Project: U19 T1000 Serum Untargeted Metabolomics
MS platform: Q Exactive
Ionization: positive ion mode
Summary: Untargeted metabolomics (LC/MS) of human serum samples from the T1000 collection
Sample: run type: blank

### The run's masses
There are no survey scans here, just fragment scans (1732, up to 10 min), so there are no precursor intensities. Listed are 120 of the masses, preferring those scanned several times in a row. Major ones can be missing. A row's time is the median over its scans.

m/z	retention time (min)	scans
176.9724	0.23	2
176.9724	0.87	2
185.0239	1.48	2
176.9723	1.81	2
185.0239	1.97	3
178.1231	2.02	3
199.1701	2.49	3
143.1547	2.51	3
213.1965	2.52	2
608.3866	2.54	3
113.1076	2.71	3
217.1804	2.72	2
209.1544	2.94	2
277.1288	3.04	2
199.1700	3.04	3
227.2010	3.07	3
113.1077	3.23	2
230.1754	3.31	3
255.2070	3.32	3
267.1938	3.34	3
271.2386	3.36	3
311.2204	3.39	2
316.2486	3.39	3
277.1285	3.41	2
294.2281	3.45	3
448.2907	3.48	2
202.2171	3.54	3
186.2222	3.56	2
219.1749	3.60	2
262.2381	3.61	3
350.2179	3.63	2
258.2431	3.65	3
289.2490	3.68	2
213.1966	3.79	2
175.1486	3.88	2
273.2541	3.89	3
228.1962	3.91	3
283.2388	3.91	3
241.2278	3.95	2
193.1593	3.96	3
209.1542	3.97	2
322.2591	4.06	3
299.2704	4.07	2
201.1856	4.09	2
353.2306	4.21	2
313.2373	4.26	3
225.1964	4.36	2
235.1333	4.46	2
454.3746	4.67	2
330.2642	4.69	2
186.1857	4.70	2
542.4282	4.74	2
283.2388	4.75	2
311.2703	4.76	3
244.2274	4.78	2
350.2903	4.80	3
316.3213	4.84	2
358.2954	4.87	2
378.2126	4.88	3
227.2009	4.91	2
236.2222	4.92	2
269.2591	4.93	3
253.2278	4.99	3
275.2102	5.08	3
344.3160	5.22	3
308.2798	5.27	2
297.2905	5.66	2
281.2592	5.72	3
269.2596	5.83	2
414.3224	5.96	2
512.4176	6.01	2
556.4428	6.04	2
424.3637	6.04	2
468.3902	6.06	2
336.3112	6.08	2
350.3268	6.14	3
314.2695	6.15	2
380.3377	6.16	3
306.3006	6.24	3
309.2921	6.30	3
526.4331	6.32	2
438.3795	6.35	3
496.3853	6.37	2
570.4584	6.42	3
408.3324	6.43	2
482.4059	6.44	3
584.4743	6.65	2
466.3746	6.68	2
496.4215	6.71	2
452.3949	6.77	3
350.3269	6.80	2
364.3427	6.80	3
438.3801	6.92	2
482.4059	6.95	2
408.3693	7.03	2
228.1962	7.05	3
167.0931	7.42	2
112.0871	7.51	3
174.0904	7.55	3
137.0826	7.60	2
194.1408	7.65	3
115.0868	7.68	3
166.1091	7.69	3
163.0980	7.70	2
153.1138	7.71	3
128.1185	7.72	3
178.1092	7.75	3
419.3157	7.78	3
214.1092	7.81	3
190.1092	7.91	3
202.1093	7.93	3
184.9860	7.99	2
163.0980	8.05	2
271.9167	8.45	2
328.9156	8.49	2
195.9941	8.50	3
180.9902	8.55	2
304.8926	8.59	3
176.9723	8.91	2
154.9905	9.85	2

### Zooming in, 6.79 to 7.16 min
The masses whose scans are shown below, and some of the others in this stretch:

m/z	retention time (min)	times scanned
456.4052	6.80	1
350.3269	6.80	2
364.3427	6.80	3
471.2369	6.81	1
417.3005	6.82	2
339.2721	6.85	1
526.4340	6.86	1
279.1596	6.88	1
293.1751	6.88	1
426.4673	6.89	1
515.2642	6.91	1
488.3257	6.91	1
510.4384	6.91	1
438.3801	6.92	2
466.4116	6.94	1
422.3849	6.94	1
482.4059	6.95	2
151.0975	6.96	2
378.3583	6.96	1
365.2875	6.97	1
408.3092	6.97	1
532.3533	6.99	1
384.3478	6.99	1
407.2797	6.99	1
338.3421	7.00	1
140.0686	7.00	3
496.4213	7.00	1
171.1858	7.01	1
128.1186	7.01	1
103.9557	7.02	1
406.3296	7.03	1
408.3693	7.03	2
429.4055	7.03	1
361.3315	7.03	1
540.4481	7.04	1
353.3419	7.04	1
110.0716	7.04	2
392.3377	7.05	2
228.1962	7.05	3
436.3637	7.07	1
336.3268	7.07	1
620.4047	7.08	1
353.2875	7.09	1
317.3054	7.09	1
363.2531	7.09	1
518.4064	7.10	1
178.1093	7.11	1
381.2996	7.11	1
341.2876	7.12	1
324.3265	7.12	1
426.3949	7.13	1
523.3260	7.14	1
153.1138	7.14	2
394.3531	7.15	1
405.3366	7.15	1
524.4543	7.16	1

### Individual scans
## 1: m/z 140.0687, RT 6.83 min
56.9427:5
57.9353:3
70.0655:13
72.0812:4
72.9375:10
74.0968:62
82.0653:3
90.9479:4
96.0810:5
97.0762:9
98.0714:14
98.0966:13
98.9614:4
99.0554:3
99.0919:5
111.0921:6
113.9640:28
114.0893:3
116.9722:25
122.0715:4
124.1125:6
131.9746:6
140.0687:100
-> Fragments with one fitting formula: 98.0714 C4H8N3+, 72.0812 C4H10N+, 70.0655 C4H8N+. Often a marker: 70.0655 (proline immonium); isomers are possible.

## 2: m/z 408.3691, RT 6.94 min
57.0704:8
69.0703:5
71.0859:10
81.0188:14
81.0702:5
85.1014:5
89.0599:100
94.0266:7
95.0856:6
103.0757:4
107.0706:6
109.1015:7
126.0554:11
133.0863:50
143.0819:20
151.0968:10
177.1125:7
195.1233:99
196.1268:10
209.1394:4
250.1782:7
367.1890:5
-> Tentatively 2-[2-[2-(2-tetradecoxyethoxy)ethoxy]ethoxy]ethanol, CCCCCCCCCCCCCCOCCOCCOCCOCCO or a related isomer (C22H46O5, [M+NH4]+).
Peak formulas, by exact mass:
- 209.1394 C9H21O5+
- 195.1233 C8H19O5+
- 151.0968 C6H15O4+
- 109.1015 C8H13+
- 107.0706 C4H11O3+
- 103.0757 C5H11O2+
- 95.0856 C7H11+
- 85.1014 C6H13+
- 81.0702 C6H9+
- 71.0859 C5H11+
- 69.0703 C5H9+
- 57.0704 C4H9+

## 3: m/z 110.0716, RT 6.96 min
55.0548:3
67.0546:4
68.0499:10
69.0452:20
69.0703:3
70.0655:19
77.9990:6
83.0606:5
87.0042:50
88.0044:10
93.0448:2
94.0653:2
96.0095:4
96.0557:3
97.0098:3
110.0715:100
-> Composition C5H8N3+; not identified further.

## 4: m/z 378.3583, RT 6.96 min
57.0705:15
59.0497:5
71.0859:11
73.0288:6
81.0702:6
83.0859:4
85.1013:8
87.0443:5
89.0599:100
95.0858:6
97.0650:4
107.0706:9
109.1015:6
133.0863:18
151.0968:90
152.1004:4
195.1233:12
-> Tentatively 2-[2-(2-pentadecoxyethoxy)ethoxy]ethanol, CCCCCCCCCCCCCCCOCCOCCOCCO or a related isomer (C21H44O4, [M+NH4]+).
Peak formulas, by exact mass:
- 151.0968 C6H15O4+
- 109.1015 C8H13+
- 107.0706 C4H11O3+
- 97.0650 C6H9O+
- 95.0858 C7H11+
- 87.0443 C4H7O2+
- 85.1013 C6H13+
- 83.0859 C6H11+
- 81.0702 C6H9+
- 73.0288 C3H5O2+
- 71.0859 C5H11+
- 59.0497 C3H7O+
- 57.0705 C4H9+

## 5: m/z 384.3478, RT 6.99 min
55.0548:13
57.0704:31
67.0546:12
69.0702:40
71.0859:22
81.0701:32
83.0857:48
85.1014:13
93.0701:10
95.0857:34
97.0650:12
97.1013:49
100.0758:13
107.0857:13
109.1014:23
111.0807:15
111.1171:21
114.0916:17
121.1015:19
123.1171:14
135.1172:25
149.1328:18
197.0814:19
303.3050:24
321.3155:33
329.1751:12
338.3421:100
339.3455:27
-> C23H46NO3+; most likely C23H45NO3 as [M+H]+. No structure assigned.
Peak formulas, by exact mass:
- 338.3421 C22H44NO+
- 321.3155 C22H41O+
- 303.3050 C22H39+
- 149.1328 C11H17+
- 135.1172 C10H15+
- 114.0916 C6H12NO+
- 111.1171 C8H15+
- 111.0807 C7H11O+
- 109.1014 C8H13+
- 107.0857 C8H11+
- 100.0758 C5H10NO+
- 97.1013 C7H13+
- 97.0650 C6H9O+
- 95.0857 C7H11+
- 93.0701 C7H9+
- 85.1014 C6H13+
- 83.0857 C6H11+
- 81.0701 C6H9+
- 71.0859 C5H11+
- 69.0702 C5H9+
- 67.0546 C5H7+
- 57.0704 C4H9+
- 55.0548 C4H7+

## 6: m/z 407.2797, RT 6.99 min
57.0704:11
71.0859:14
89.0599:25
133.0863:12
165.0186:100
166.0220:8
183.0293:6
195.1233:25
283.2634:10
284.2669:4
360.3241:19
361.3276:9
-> C24H39O5+; most likely C24H38O5 as [M+H]+. No structure assigned. Likely class: Benzene and substituted derivatives.
Peak formulas, by exact mass:
- 283.2634 C18H35O2+
- 195.1233 C8H19O5+
- 183.0293 C8H7O5+
- 165.0186 C8H5O4+
- 71.0859 C5H11+
- 57.0704 C4H9+
Structure candidates for C24H38O5 [M+H]+, most likely first:
- bis(2-ethylhexyl) 4-hydroxybenzene-1,2-dicarboxylate, CCCCC(CC)COC(=O)c1ccc(O)cc1C(=O)OCC(CC)CCCC (0.10)
- CCCCCCCCOC(=O)c1cccc(O)c1C(=O)OCCCCCCCC (in silico) (0.04)
- dioctan-3-yl 3-hydroxybenzene-1,2-dicarboxylate, CCCCCC(CC)OC(=O)c1cccc(O)c1C(=O)OC(CC)CCCCC (0.03)
- none of these (0.83)

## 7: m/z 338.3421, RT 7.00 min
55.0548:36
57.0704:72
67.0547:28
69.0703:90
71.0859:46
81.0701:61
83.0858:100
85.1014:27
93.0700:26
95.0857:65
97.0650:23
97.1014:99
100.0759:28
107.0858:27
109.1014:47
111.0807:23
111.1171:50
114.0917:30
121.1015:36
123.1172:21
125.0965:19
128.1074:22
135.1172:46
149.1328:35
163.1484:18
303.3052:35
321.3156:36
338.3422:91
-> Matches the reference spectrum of FA 22:1 amide: C22H43NO, ion [M+H]+. Double-bond position and branching are not determined.
Peak formulas, by exact mass:
- 338.3422 precursor
- 321.3156 C22H41O+
- 303.3052 C22H39+
- 163.1484 C12H19+
- 149.1328 C11H17+
- 135.1172 C10H15+
- 128.1074 C7H14NO+
- 125.0965 C8H13O+
- 114.0917 C6H12NO+
- 111.1171 C8H15+
- 111.0807 C7H11O+
- 109.1014 C8H13+
- 107.0858 C8H11+
- 100.0759 C5H10NO+
- 97.1014 C7H13+
- 97.0650 C6H9O+
- 95.0857 C7H11+
- 93.0700 C7H9+
- 85.1014 C6H13+
- 83.0858 C6H11+
- 81.0701 C6H9+
- 71.0859 C5H11+
- 69.0703 C5H9+
- 67.0547 C5H7+
- 57.0704 C4H9+
- 55.0548 C4H7+

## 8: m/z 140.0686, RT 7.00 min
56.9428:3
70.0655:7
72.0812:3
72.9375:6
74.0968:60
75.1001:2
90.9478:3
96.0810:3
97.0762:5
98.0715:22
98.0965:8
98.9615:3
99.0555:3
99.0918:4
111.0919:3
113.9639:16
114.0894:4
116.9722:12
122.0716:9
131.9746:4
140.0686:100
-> Fragments with one fitting formula: 98.0715 C4H8N3+, 70.0655 C4H8N+.

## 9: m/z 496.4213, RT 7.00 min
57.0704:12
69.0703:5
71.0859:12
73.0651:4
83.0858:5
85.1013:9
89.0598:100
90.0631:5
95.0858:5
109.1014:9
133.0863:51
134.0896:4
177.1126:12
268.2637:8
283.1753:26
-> Tentative composition C26H58NO7+.
Peak formulas, by exact mass:
- 283.1753 C12H27O7+
- 268.2637 C17H34NO+
- 109.1014 C8H13+
- 95.0858 C7H11+
- 85.1013 C6H13+
- 83.0858 C6H11+
- 73.0651 C4H9O+
- 71.0859 C5H11+
- 69.0703 C5H9+
- 57.0704 C4H9+
Structure candidates for C26H54O7 [M+NH4]+, most likely first:
- 3,6,9,12,15,18-Hexaoxadotriacontan-1-ol, CCCCCCCCCCCCCCOCCOCCOCCOCCOCCOCCO (0.41)
- none of these (0.59)

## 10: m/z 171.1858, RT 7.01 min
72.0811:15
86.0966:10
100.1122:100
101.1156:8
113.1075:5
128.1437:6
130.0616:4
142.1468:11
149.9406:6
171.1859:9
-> C10H23N2+; most likely C10H22N2 as [M+H]+. No structure assigned.
Peak formulas, by exact mass:
- 171.1859 precursor
- 128.1437 C8H18N+
- 113.1075 C6H13N2+
- 100.1122 C6H14N+
- 86.0966 C5H12N+
- 72.0811 C4H10N+
Structure candidates for C10H22N2 [M+H]+, most likely first:
- N,N,N',N'-tetraethylethene-1,2-diamine, CCN(C=CN(CC)CC)CC (0.17)
- none of these (0.83)

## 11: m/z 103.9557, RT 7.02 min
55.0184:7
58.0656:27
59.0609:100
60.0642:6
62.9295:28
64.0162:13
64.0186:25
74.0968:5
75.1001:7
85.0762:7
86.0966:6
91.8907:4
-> Unknown.

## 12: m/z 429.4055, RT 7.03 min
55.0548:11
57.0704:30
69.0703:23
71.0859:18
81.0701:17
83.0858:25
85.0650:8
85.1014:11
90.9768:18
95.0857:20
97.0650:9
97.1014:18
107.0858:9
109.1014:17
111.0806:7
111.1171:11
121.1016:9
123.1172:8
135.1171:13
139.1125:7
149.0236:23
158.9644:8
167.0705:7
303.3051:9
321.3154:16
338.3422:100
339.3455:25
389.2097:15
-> Composition C25H53N2O3+; not identified further. This scan alone may not settle the call.
Peak formulas, by exact mass:
- 338.3422 C22H44NO+
- 321.3154 C22H41O+
- 303.3051 C22H39+
- 139.1125 C9H15O+
- 135.1171 C10H15+
- 111.1171 C8H15+
- 111.0806 C7H11O+
- 109.1014 C8H13+
- 107.0858 C8H11+
- 97.1014 C7H13+
- 97.0650 C6H9O+
- 95.0857 C7H11+
- 85.1014 C6H13+
- 85.0650 C5H9O+
- 83.0858 C6H11+
- 81.0701 C6H9+
- 71.0859 C5H11+
- 69.0703 C5H9+
- 57.0704 C4H9+
- 55.0548 C4H7+

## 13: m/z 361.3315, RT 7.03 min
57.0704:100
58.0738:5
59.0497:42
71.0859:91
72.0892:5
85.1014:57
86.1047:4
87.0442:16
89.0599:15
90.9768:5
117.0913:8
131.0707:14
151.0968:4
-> Comes out with scan 4, and the two masses fit one molecule, C21H44O4, as [M+NH4]+ there and [M+H]+ here. So this ion is probably C21H45O4+.
Peak formulas, by exact mass:
- 151.0968 C6H15O4+
- 131.0707 C6H11O3+
- 117.0913 C6H13O2+
- 87.0442 C4H7O2+
- 85.1014 C6H13+
- 71.0859 C5H11+
- 59.0497 C3H7O+
- 57.0704 C4H9+

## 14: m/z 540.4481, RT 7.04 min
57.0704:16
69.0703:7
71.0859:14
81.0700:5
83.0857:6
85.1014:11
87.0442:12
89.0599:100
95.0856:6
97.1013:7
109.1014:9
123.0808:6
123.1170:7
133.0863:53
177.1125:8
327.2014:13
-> C28H62NO8+; most likely C28H58O8 as [M+NH4]+. No structure assigned.
Peak formulas, by exact mass:
- 327.2014 C14H31O8+
- 123.0808 C8H11O+
- 109.1014 C8H13+
- 97.1013 C7H13+
- 95.0856 C7H11+
- 87.0442 C4H7O2+
- 85.1014 C6H13+
- 83.0857 C6H11+
- 81.0700 C6H9+
- 71.0859 C5H11+
- 69.0703 C5H9+
- 57.0704 C4H9+
Structure candidates for C28H58O8 [M+NH4]+, most likely first:
- CCCCCCCCCCCCCCOCCOCCOCCOCCOCCOCCOCCO (0.38)
- CCCCCCCCCCCCC(C)OCCOCCOCCOCCOCCOCCOCCO (in silico) (0.08)
- none of these (0.54)

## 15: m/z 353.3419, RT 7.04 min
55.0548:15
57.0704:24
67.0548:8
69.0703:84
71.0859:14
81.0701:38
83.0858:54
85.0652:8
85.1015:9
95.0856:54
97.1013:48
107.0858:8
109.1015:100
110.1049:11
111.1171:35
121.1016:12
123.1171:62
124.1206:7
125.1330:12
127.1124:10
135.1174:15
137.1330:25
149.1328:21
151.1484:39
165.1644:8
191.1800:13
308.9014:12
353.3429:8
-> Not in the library, but it fragments like FA 22:1 offset by +14.0157 = +CH2. (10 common, 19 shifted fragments) So [M+H]+ of C23H44O2. Probably one more CH2 (methylated form or homolog); the site is not known. The scaffold is a hypothesis.
Peak formulas, by exact mass:
- 353.3429 precursor
- 191.1800 C14H23+
- 165.1644 C12H21+
- 151.1484 C11H19+
- 149.1328 C11H17+
- 137.1330 C10H17+
- 135.1174 C10H15+
- 127.1124 C8H15O+
- 125.1330 C9H17+
- 111.1171 C8H15+
- 109.1015 C8H13+
- 107.0858 C8H11+
- 97.1013 C7H13+
- 95.0856 C7H11+
- 85.1015 C6H13+
- 85.0652 C5H9O+
- 83.0858 C6H11+
- 81.0701 C6H9+
- 71.0859 C5H11+
- 69.0703 C5H9+
- 67.0548 C5H7+
- 57.0704 C4H9+
- 55.0548 C4H7+

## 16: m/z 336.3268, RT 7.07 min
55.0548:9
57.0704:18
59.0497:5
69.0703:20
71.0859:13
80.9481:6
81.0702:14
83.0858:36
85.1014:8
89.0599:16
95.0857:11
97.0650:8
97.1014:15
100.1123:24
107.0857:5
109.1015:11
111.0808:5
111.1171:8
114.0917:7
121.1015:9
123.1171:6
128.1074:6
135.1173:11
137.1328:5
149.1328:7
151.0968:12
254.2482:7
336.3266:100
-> C22H42NO+; most likely C22H41NO as [M+H]+. No structure assigned.
Peak formulas, by exact mass:
- 336.3266 precursor
- 254.2482 C16H32NO+
- 149.1328 C11H17+
- 137.1328 C10H17+
- 135.1173 C10H15+
- 128.1074 C7H14NO+
- 114.0917 C6H12NO+
- 111.1171 C8H15+
- 111.0808 C7H11O+
- 109.1015 C8H13+
- 107.0857 C8H11+
- 100.1123 C6H14N+
- 97.1014 C7H13+
- 97.0650 C6H9O+
- 95.0857 C7H11+
- 85.1014 C6H13+
- 83.0858 C6H11+
- 81.0702 C6H9+
- 71.0859 C5H11+
- 69.0703 C5H9+
- 59.0497 C3H7O+
- 57.0704 C4H9+
- 55.0548 C4H7+

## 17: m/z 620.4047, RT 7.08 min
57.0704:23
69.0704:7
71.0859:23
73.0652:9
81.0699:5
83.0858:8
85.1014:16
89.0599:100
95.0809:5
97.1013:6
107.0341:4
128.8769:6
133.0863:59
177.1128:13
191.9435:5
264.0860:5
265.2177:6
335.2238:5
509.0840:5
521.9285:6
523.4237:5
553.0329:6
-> Tentative composition C28H62NO11S+. The call may need more than this one scan.
Peak formulas, by exact mass:
- 265.2177 C17H29O2+
- 177.1128 C8H17O4+
- 133.0863 C6H13O3+
- 107.0341 C3H7O4+
- 97.1013 C7H13+
- 89.0599 C4H9O2+
- 85.1014 C6H13+
- 83.0858 C6H11+
- 81.0699 C6H9+
- 73.0652 C4H9O+
- 71.0859 C5H11+
- 69.0704 C5H9+
- 57.0704 C4H9+
Structure candidates for C28H58O11S [M+NH4]+, most likely first:
- CCCCCCCCCCCCCCOCCOCCOCCOCCOCCOCCOCCOS(=O)(=O)O (0.38)
- none of these (0.62)

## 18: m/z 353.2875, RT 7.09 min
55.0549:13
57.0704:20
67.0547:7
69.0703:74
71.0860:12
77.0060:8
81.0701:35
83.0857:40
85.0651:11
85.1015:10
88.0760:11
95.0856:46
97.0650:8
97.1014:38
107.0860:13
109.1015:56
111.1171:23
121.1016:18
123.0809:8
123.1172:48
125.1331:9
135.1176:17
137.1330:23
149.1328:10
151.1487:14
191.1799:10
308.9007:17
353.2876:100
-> Fragments with one fitting formula: 151.1487 C11H19+, 149.1328 C11H17+, 137.1330 C10H17+, 135.1176 C10H15+, 125.1331 C9H17+, 123.0809 C8H11O+, 111.1171 C8H15+, 109.1015 C8H13+, 107.0860 C8H11+, 97.1014 C7H13+, 97.0650 C6H9O+, 95.0856 C7H11+, 88.0760 C4H10NO+, 85.1015 C6H13+, 85.0651 C5H9O+, 83.0857 C6H11+, 81.0701 C6H9+, 71.0860 C5H11+, 69.0703 C5H9+, 67.0547 C5H7+, 57.0704 C4H9+, 55.0549 C4H7+.

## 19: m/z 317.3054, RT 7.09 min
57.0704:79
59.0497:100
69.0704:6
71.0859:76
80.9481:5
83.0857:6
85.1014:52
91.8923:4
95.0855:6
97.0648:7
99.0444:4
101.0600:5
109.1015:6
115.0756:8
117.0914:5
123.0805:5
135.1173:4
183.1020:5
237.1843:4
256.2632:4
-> C19H41O3+; most likely C19H40O3 as [M+H]+. No structure assigned.
Peak formulas, by exact mass:
- 135.1173 C10H15+
- 117.0914 C6H13O2+
- 115.0756 C6H11O2+
- 109.1015 C8H13+
- 101.0600 C5H9O2+
- 97.0648 C6H9O+
- 95.0855 C7H11+
- 85.1014 C6H13+
- 83.0857 C6H11+
- 71.0859 C5H11+
- 69.0704 C5H9+
- 59.0497 C3H7O+
- 57.0704 C4H9+

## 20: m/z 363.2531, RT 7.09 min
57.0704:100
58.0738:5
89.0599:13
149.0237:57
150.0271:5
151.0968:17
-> Composition C22H35O4+; not identified further.
Peak formulas, by exact mass:
- 151.0968 C6H15O4+
- 149.0237 C8H5O3+
- 57.0704 C4H9+

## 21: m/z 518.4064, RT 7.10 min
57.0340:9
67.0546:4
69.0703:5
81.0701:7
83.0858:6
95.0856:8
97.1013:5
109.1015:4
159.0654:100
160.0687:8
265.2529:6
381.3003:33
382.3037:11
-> C28H56NO7+; most likely C28H52O7 as [M+NH4]+. No structure assigned.
Peak formulas, by exact mass:
- 265.2529 C18H33O+
- 159.0654 C7H11O4+
- 109.1015 C8H13+
- 97.1013 C7H13+
- 95.0856 C7H11+
- 83.0858 C6H11+
- 81.0701 C6H9+
- 69.0703 C5H9+
- 67.0546 C5H7+
- 57.0340 C3H5O+

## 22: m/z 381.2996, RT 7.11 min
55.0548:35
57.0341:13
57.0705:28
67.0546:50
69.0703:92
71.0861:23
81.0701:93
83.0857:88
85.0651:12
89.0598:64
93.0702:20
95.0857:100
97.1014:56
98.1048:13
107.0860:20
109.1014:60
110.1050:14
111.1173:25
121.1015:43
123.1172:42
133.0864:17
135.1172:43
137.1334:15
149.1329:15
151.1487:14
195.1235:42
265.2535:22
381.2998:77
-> Composition C23H41O4+; not identified further.
Peak formulas, by exact mass:
- 381.2998 precursor
- 265.2535 C18H33O+
- 151.1487 C11H19+
- 149.1329 C11H17+
- 137.1334 C10H17+
- 135.1172 C10H15+
- 111.1173 C8H15+
- 109.1014 C8H13+
- 107.0860 C8H11+
- 97.1014 C7H13+
- 95.0857 C7H11+
- 93.0702 C7H9+
- 85.0651 C5H9O+
- 83.0857 C6H11+
- 81.0701 C6H9+
- 71.0861 C5H11+
- 69.0703 C5H9+
- 67.0546 C5H7+
- 57.0705 C4H9+
- 57.0341 C3H5O+
- 55.0548 C4H7+

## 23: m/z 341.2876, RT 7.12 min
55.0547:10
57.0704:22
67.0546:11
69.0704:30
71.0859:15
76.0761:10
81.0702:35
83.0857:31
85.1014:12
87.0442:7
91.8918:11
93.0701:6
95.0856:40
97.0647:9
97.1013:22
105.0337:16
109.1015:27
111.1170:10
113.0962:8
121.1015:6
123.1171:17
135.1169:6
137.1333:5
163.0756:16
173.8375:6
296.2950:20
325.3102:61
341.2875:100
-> Fragments with one fitting formula: 137.1333 C10H17+, 135.1169 C10H15+, 113.0962 C7H13O+, 111.1170 C8H15+, 109.1015 C8H13+, 97.1013 C7H13+, 97.0647 C6H9O+, 95.0856 C7H11+, 93.0701 C7H9+, 87.0442 C4H7O2+, 85.1014 C6H13+, 83.0857 C6H11+, 81.0702 C6H9+, 76.0761 C3H10NO+, 71.0859 C5H11+, 69.0704 C5H9+, 67.0546 C5H7+, 57.0704 C4H9+, 55.0547 C4H7+.

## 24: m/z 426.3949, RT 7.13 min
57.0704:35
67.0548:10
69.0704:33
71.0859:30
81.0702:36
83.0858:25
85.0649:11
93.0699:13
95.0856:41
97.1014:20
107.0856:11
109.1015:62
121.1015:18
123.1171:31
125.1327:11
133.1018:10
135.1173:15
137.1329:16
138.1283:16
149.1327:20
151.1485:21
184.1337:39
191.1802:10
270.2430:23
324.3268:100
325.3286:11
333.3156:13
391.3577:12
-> C26H52NO3+; most likely C26H51NO3 as [M+H]+. No structure assigned.
Peak formulas, by exact mass:
- 391.3577 C26H47O2+
- 333.3156 C23H41O+
- 324.3268 C21H42NO+
- 270.2430 C16H32NO2+
- 191.1802 C14H23+
- 184.1337 C10H18NO2+
- 151.1485 C11H19+
- 149.1327 C11H17+
- 138.1283 C9H16N+
- 137.1329 C10H17+
- 135.1173 C10H15+
- 133.1018 C10H13+
- 125.1327 C9H17+
- 109.1015 C8H13+
- 107.0856 C8H11+
- 97.1014 C7H13+
- 95.0856 C7H11+
- 93.0699 C7H9+
- 85.0649 C5H9O+
- 83.0858 C6H11+
- 81.0702 C6H9+
- 71.0859 C5H11+
- 69.0704 C5H9+
- 67.0548 C5H7+
- 57.0704 C4H9+

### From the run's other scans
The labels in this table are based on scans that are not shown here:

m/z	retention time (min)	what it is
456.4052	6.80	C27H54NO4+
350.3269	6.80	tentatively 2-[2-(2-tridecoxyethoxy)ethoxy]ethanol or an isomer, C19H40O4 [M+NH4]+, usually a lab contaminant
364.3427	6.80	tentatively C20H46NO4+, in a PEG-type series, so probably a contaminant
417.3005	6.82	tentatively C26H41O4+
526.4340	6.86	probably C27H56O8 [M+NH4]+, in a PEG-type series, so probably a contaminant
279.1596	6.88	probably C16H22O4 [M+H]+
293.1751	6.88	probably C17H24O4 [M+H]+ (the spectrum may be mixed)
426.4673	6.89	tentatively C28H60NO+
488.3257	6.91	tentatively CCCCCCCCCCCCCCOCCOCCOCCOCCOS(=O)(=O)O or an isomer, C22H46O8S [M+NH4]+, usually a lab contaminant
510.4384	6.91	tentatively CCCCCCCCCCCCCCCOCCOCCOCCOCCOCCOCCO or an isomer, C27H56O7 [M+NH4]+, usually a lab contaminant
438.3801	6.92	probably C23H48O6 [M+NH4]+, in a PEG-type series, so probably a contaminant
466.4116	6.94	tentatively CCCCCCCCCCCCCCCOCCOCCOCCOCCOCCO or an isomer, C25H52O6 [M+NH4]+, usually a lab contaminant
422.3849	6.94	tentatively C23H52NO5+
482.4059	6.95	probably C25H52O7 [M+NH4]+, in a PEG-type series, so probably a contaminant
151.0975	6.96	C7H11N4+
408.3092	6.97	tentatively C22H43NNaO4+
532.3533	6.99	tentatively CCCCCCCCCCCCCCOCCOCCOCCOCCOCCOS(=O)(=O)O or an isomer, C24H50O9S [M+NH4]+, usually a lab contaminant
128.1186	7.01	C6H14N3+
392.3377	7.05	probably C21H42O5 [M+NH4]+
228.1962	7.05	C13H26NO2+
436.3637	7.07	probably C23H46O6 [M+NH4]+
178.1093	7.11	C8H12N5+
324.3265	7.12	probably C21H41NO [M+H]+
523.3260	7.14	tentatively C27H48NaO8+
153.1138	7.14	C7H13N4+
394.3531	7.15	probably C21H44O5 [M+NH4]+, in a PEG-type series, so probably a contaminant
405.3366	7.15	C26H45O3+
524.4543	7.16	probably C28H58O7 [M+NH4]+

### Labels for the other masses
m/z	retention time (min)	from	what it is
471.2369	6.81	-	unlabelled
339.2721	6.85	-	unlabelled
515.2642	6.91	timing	probably [M+2Na-H]+ of the molecule that gives 488.3257 (tentatively CCCCCCCCCCCCCCOCCOCCOCCOCCOS(=O)(=O)O or an isomer), usually a lab contaminant
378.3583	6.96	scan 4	tentatively 2-[2-(2-pentadecoxyethoxy)ethoxy]ethanol or an isomer, C21H44O4 [M+NH4]+, usually a lab contaminant
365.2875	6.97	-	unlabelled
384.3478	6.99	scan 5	probably C23H45NO3 [M+H]+
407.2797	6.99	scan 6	probably C24H38O5 [M+H]+
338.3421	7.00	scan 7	putatively FA 22:1 amide, C22H43NO [M+H]+, usually a lab contaminant
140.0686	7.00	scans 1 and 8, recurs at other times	unlabelled (perhaps background, or a peak's tail)
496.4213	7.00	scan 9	tentatively C26H58NO7+, in a PEG-type series, so probably a contaminant
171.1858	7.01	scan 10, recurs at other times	probably C10H22N2 [M+H]+ (perhaps background, or a peak's tail)
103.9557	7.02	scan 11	unlabelled
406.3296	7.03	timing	probably [M+Na]+ of the molecule that gives 384.3478 (C23H45NO3)
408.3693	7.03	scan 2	tentatively 2-[2-[2-(2-tetradecoxyethoxy)ethoxy]ethoxy]ethanol or an isomer, C22H46O5 [M+NH4]+, usually a lab contaminant
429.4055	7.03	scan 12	probably C25H53N2O3+
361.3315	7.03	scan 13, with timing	probably [M+H]+ of the molecule that gives 378.3583 (tentatively 2-[2-(2-pentadecoxyethoxy)ethoxy]ethanol or an isomer), usually a lab contaminant
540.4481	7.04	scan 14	probably C28H58O8 [M+NH4]+, in a PEG-type series, so probably a contaminant
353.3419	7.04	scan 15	probably C23H44O2 [M+H]+
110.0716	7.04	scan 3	probably C5H8N3+
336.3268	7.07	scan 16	probably C22H41NO [M+H]+
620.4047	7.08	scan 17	tentatively C28H62NO11S+, in a PEG-type series, so probably a contaminant
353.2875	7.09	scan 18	unlabelled
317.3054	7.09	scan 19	probably C19H40O3 [M+H]+
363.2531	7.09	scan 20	C22H35O4+
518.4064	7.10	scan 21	probably C28H52O7 [M+NH4]+
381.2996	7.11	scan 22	C23H41O4+
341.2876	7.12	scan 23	unlabelled
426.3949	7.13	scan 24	probably C26H51NO3 [M+H]+

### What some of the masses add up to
- At 6.91 min, 2 masses probably come from one molecule, tentatively CCCCCCCCCCCCCCOCCOCCOCCOCCOS(=O)(=O)O or an isomer (C22H46O8S), usually a lab contaminant: 488.3257 [M+NH4]+ and 515.2642 [M+2Na-H]+.
- At 6.96 min, 2 masses probably come from one molecule, tentatively 2-[2-(2-pentadecoxyethoxy)ethoxy]ethanol or an isomer (C21H44O4), usually a lab contaminant: 378.3583 [M+NH4]+ and 361.3315 [M+H]+.
- At 6.99 min, 2 masses probably come from one molecule, C23H45NO3: 384.3478 [M+H]+ and 406.3296 [M+Na]+.